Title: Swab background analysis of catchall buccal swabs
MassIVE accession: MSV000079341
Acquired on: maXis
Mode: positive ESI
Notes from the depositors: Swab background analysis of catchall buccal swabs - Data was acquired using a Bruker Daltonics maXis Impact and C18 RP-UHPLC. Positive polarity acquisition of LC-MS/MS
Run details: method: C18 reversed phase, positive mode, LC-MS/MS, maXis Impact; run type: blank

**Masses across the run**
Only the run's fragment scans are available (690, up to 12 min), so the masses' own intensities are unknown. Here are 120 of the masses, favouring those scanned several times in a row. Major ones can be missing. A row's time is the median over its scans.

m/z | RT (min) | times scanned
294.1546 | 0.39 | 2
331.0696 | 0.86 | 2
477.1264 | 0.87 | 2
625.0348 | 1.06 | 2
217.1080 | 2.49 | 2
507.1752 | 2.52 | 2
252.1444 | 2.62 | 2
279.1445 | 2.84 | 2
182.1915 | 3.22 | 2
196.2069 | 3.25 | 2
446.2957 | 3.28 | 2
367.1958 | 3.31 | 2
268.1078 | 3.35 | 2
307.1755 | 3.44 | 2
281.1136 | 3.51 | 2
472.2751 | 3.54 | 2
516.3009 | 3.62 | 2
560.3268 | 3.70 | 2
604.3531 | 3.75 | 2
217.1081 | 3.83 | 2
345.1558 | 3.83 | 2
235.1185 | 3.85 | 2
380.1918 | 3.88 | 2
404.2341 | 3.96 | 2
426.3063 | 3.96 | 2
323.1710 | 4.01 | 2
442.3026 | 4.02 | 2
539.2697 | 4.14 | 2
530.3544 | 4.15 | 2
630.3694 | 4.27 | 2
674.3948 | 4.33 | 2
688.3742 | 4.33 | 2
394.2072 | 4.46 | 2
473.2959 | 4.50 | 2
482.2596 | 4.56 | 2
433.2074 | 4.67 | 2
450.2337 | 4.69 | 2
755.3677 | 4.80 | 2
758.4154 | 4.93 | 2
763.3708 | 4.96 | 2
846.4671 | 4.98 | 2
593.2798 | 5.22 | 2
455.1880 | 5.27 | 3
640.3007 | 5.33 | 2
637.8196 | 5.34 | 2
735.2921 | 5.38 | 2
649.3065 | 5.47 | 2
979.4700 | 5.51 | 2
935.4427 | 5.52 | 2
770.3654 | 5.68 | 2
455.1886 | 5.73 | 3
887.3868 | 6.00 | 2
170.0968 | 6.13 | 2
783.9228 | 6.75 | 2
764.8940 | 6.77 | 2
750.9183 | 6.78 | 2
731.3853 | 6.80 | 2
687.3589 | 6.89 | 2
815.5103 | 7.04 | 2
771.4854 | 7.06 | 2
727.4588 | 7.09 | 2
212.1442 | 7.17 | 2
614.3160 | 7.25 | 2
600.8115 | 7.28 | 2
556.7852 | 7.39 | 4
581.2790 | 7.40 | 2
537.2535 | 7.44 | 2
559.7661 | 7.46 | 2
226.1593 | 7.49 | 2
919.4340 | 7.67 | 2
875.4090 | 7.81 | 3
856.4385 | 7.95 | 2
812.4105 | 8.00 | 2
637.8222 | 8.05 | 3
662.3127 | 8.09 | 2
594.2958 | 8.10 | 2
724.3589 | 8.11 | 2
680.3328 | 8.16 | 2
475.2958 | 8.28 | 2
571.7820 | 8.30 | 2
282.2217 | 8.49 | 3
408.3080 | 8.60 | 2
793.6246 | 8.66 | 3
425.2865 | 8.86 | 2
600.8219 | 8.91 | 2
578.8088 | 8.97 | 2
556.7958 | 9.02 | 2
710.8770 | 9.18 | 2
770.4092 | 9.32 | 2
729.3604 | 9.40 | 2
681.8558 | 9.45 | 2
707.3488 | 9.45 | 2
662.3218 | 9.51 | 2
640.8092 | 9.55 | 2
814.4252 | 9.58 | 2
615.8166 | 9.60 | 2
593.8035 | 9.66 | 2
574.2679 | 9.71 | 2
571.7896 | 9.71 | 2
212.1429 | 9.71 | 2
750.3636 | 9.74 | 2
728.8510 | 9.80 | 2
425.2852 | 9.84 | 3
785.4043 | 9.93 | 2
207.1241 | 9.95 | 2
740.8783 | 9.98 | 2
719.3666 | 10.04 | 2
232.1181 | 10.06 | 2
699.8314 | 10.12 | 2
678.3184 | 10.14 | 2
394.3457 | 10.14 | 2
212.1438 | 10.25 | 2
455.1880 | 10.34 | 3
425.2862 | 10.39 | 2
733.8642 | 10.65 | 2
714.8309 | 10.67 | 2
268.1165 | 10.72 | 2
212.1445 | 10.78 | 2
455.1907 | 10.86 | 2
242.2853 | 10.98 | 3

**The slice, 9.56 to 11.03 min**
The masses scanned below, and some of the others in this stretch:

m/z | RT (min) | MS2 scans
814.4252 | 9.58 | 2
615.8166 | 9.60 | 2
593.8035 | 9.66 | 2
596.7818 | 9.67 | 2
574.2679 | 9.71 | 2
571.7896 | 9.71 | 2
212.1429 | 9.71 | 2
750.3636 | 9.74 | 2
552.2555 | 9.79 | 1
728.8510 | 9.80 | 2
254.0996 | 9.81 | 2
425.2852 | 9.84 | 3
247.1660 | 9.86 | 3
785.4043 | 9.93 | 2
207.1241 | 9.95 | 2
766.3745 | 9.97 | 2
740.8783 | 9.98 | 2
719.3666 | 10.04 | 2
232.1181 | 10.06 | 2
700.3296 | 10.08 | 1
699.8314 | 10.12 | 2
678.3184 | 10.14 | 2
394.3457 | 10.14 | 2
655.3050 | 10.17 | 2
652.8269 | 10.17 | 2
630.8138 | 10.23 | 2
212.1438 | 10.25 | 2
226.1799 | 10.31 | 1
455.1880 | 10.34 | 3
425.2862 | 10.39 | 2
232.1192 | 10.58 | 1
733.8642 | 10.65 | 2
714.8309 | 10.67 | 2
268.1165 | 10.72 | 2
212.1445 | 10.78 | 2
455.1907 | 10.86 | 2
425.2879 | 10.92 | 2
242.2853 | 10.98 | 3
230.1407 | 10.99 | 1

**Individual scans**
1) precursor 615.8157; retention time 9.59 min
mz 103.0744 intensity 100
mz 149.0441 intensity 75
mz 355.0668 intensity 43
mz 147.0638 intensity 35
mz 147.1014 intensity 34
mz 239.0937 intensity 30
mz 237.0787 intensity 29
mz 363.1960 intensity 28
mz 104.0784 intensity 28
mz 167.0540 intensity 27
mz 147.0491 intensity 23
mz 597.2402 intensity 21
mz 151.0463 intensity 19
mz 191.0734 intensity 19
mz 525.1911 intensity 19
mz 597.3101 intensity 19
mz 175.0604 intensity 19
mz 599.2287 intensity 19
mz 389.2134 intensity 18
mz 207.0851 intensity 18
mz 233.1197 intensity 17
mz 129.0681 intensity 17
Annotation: Likely siloxane background ion. A better scan would help confirm this.

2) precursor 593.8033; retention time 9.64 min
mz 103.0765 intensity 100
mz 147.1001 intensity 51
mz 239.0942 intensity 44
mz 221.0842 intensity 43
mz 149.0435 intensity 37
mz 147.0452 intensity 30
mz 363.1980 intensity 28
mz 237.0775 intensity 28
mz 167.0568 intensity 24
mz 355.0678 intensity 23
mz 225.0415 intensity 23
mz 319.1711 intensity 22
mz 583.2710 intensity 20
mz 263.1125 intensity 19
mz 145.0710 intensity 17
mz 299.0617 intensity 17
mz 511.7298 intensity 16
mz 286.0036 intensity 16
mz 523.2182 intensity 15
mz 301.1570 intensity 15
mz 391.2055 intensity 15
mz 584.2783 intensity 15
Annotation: Likely siloxane background ion. A better scan would help confirm this.

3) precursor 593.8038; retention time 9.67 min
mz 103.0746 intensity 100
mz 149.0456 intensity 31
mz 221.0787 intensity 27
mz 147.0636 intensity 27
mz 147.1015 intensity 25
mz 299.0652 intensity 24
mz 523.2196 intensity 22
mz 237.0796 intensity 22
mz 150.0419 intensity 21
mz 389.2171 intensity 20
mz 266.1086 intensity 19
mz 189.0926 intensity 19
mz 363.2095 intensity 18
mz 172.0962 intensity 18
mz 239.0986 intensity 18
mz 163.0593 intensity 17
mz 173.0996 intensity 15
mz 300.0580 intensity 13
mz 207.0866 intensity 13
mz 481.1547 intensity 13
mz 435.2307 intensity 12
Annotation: Likely siloxane background ion. A better scan would help confirm this.

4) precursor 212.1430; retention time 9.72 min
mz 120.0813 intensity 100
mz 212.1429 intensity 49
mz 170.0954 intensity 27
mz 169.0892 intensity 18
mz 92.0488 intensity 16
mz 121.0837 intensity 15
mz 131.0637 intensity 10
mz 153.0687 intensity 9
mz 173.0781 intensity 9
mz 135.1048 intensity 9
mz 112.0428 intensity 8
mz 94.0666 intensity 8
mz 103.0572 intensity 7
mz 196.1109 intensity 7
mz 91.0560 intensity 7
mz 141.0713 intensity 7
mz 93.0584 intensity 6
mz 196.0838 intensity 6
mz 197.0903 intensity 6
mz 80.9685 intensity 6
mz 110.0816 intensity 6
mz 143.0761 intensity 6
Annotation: C15H18N+; most likely C15H17N as [M+H]+. No structure assigned.
Annotated peaks:
  91.0560 C7H7+ loss of C8H11N
  92.0488 C6H6N+ loss of C9H12
  94.0666 C6H8N+ loss of C9H10
  120.0813 C8H10N+ loss of C7H8
  141.0713 C11H9+ loss of C4H9N
  153.0687 C12H9+ loss of C3H9N
  170.0954 C12H12N+ loss of C3H6
  196.1109 C14H14N+ loss of CH4
  212.1429 precursor

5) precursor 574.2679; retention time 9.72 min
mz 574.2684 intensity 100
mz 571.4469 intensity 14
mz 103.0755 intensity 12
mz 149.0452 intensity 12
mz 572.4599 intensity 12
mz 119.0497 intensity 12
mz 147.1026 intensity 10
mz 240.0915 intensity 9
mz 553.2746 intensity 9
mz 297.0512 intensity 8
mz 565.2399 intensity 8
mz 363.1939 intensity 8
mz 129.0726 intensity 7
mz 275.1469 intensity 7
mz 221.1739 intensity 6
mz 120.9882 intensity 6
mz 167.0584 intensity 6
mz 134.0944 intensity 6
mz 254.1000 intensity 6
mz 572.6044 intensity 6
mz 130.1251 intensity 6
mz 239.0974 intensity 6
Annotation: Likely siloxane background ion. A better scan would help confirm this.

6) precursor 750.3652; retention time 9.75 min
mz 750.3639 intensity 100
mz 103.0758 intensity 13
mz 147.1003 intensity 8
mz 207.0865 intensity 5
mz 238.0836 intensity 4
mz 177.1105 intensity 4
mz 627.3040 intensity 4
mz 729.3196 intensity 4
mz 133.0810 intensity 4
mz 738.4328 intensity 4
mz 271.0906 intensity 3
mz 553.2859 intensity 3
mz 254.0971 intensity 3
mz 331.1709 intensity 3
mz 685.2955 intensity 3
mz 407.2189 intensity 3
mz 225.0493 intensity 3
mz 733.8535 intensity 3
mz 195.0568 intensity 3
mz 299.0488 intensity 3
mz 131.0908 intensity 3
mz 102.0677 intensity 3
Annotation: No formula scored well. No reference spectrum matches.

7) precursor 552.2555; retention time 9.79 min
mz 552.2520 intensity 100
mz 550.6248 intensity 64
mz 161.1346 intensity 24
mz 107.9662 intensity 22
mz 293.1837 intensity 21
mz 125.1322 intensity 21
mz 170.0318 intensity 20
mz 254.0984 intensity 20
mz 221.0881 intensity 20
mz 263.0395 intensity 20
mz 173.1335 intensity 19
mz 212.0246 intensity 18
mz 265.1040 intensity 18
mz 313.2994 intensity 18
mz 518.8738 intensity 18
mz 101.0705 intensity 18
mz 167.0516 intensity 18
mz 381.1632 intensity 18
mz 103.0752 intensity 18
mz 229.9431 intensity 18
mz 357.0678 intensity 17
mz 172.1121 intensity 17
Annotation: Fragments with one fitting formula: 125.1322 C9H17+, 101.0705 C4H9N2O+. No formula scored well. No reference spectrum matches.

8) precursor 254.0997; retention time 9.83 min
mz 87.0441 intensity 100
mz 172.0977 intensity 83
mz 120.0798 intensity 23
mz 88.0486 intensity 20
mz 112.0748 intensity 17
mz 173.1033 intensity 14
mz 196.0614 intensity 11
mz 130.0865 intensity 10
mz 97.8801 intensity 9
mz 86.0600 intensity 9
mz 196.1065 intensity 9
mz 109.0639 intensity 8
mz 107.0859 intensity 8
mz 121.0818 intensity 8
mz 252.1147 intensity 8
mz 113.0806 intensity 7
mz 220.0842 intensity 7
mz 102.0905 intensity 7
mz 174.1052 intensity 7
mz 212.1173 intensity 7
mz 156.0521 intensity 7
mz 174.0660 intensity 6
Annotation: Tentative composition C10H17NNaO5+. Another ion of the same compound would help confirm this.
Annotated peaks:
  86.0600 C4H8NO+ loss of C6H9NaO4
  87.0441 C4H7O2+ loss of C6H10NNaO3
  102.0905 C5H12NO+ loss of C5H5NaO4
  107.0859 C8H11+ loss of C2H6NNaO5
  130.0865 C6H12NO2+ loss of C4H5NaO3
  172.0977 C8H14NO3+ loss of C2H3NaO2

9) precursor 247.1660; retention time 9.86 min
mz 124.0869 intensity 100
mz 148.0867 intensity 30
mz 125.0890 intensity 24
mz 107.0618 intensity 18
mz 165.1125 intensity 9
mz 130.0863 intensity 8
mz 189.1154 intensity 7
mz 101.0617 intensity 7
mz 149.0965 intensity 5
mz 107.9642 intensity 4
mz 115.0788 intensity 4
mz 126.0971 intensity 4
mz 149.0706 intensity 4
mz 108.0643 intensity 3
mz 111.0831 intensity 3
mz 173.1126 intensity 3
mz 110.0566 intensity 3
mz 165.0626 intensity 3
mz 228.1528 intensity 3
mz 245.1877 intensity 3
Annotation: Tentative composition C12H19N6+.
Annotated peaks:
  107.0618 C6H7N2+ loss of C6H12N4
  124.0869 C6H10N3+ loss of C6H9N3
  148.0867 C8H10N3+ loss of C4H9N3
  165.1125 C8H13N4+ loss of C4H6N2
  189.1154 C10H13N4+ loss of C2H6N2

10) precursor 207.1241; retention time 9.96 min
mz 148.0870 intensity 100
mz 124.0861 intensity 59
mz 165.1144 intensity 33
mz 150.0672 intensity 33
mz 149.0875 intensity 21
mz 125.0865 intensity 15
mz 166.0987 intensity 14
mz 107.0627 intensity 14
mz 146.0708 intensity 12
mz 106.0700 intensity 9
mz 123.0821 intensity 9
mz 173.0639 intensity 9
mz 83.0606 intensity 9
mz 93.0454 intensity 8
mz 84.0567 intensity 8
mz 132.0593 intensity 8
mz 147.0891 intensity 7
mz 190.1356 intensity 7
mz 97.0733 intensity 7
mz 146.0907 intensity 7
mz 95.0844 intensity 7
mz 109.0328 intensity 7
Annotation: Tentative composition C10H15N4O+.
Annotated peaks:
  83.0606 C4H7N2+ loss of C6H8N2O
  84.0567 C3H6N3+ loss of C7H9NO
  93.0454 C5H5N2+ loss of C5H10N2O
  95.0844 C7H11+ loss of C3H4N4O
  123.0821 C8H11O+ loss of C2H4N4
  124.0861 C6H10N3+ loss of C4H5NO
  146.0708 C8H8N3+ loss of C2H7NO
  148.0870 C8H10N3+ loss of C2H5NO
  150.0672 C7H8N3O+ loss of C3H7N
  165.1144 C8H13N4+ loss of C2H2O
  166.0987 C8H12N3O+ loss of C2H3N

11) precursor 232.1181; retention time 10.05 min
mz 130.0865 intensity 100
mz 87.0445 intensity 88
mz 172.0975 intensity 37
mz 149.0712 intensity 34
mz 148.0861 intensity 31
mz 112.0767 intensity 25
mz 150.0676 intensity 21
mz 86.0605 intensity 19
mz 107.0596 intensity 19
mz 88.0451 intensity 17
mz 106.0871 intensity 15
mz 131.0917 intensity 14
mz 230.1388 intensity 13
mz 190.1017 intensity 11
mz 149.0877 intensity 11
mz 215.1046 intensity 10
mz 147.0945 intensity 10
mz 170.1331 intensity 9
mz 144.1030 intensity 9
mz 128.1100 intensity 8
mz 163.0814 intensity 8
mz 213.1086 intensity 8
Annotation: C10H18NO5+; most likely C10H17NO5 as [M+H]+. No structure assigned.
Annotated peaks:
  86.0605 C4H8NO+ loss of C6H10O4
  87.0445 C4H7O2+ loss of C6H11NO3
  106.0871 C4H12NO2+ loss of C6H6O3
  112.0767 C6H10NO+ loss of C4H8O4
  130.0865 C6H12NO2+ loss of C4H6O3
  144.1030 C7H14NO2+ loss of C3H4O3
  172.0975 C8H14NO3+ loss of C2H4O2
Structure candidates for C10H17NO5 [M+H]+, most likely first:
  2-[acetyl(2-acetyloxyethyl)amino]ethyl acetate, CC(=O)OCCN(CCOC(C)=O)C(C)=O 0.38
  something else 0.62

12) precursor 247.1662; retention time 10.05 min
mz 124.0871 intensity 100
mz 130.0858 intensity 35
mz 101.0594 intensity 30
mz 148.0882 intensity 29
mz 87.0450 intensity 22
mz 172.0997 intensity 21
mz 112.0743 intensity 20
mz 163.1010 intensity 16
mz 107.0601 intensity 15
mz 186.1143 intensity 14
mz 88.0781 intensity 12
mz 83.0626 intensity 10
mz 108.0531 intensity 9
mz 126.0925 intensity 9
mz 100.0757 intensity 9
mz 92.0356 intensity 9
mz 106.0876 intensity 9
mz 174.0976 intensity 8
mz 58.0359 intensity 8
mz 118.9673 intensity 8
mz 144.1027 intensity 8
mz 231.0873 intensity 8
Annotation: Tentative composition C12H19N6+. A better scan would help confirm this.
Annotated peaks:
  107.0601 C6H7N2+ loss of C6H12N4
  124.0871 C6H10N3+ loss of C6H9N3
  148.0882 C8H10N3+ loss of C4H9N3

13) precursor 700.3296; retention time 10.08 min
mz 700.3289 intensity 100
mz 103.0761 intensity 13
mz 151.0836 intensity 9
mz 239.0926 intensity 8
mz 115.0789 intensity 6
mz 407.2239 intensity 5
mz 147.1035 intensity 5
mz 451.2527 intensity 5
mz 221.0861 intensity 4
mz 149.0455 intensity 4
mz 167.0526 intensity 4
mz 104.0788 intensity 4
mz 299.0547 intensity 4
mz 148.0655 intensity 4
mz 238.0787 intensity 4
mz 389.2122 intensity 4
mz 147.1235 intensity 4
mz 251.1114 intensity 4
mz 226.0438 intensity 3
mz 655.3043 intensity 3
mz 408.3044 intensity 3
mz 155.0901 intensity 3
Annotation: Neutral losses: CH3NO to 655.3043. Tentative formulas, best first: C37H41F3N9O2+ 0.52. If right, neutral C37H40F3N9O2, [M+H]+. If C37H41F3N9O2+: assigned ions: 167.0526 C4H6F3N4+, 147.1235 C5H15N4O+, 147.1035 C5H12FN4+, 103.0761 C5H11O2+. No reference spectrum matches.

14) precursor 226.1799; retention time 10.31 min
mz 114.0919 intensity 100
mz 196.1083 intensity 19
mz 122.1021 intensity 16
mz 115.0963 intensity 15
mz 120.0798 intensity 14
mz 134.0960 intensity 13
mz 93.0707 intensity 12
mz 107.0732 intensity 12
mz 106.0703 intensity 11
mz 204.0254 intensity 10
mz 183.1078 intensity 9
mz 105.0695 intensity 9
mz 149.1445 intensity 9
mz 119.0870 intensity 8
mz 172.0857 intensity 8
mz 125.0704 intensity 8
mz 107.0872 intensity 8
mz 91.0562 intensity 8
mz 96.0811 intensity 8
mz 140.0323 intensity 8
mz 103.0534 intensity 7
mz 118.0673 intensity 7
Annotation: Tentative composition C13H24NO2+.
Annotated peaks:
  91.0562 C7H7+
  93.0707 C7H9+ loss of C6H15NO2
  96.0811 C6H10N+ loss of C7H14O2
  103.0534 C8H7+
  105.0695 C8H9+
  107.0872 C8H11+ loss of C5H13NO2
  114.0919 C6H12NO+ loss of C7H12O
  119.0870 C9H11+
  120.0798 C8H10N+

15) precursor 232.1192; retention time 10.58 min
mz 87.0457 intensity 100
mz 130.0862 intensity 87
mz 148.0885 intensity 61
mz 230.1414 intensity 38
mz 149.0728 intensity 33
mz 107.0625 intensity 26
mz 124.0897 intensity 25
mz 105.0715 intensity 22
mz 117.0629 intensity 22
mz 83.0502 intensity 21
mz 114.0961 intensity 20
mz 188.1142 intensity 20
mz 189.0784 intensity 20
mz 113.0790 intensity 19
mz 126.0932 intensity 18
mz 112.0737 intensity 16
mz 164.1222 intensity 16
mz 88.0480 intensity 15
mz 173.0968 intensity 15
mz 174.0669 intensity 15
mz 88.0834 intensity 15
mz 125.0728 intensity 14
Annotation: Fragments with one fitting formula: 126.0932 C7H12NO+, 125.0728 C6H9N2O+, 87.0457 C4H7O2+. No formula scored well. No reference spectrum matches.

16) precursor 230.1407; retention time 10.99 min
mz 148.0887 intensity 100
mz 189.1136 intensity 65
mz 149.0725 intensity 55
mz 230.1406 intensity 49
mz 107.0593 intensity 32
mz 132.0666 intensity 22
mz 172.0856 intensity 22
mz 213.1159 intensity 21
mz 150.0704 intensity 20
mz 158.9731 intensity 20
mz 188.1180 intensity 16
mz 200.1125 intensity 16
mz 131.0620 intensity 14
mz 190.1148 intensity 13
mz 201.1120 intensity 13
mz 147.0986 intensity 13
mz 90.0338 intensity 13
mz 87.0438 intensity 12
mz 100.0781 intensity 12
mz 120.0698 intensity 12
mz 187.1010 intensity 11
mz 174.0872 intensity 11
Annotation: Tentative composition C12H16N5+. Another ion of the same compound would help confirm this.
Annotated peaks:
  90.0338 C6H4N+ loss of C6H12N4
  107.0593 C6H7N2+ loss of C6H9N3
  131.0620 C8H7N2+ loss of C4H9N3
  148.0887 C8H10N3+ loss of C4H6N2
  172.0856 C10H10N3+ loss of C2H6N2
  188.1180 C11H14N3+ loss of CH2N2
  189.1136 C10H13N4+ loss of C2H3N
  201.1120 C11H13N4+ loss of CH3N
  213.1159 C12H13N4+ loss of NH3
  230.1406 precursor

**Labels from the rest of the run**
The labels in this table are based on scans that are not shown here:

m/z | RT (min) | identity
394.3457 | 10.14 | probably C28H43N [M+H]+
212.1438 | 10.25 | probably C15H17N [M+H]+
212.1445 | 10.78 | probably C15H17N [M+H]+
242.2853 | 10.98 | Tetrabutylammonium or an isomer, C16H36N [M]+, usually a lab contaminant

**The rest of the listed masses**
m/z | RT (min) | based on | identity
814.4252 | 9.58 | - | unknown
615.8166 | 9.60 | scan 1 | probably a siloxane background ion
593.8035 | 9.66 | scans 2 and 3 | probably a siloxane background ion
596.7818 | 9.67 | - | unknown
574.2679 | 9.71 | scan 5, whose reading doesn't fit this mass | unknown
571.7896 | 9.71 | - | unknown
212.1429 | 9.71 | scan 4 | probably C15H17N [M+H]+
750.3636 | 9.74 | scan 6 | unknown
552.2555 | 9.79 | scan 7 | unknown
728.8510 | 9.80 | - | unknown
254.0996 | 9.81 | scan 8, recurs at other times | tentatively C10H17NNaO5+ (perhaps background, or a peak's tail)
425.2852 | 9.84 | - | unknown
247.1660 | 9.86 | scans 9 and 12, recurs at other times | tentatively C12H19N6+ (perhaps background, or a peak's tail)
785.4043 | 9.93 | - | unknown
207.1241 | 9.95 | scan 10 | tentatively C10H15N4O+
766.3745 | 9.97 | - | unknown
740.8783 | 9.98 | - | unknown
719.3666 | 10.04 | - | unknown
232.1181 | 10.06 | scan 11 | probably C10H17NO5 [M+H]+
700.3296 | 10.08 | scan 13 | unknown
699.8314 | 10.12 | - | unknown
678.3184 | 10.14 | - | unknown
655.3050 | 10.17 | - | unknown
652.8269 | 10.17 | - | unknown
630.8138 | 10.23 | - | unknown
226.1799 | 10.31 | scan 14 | tentatively C13H24NO2+
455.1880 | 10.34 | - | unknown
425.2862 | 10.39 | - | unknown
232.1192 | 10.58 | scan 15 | unknown
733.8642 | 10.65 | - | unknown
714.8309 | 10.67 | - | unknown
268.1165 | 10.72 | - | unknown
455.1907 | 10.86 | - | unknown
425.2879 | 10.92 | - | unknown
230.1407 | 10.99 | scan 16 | tentatively C12H16N5+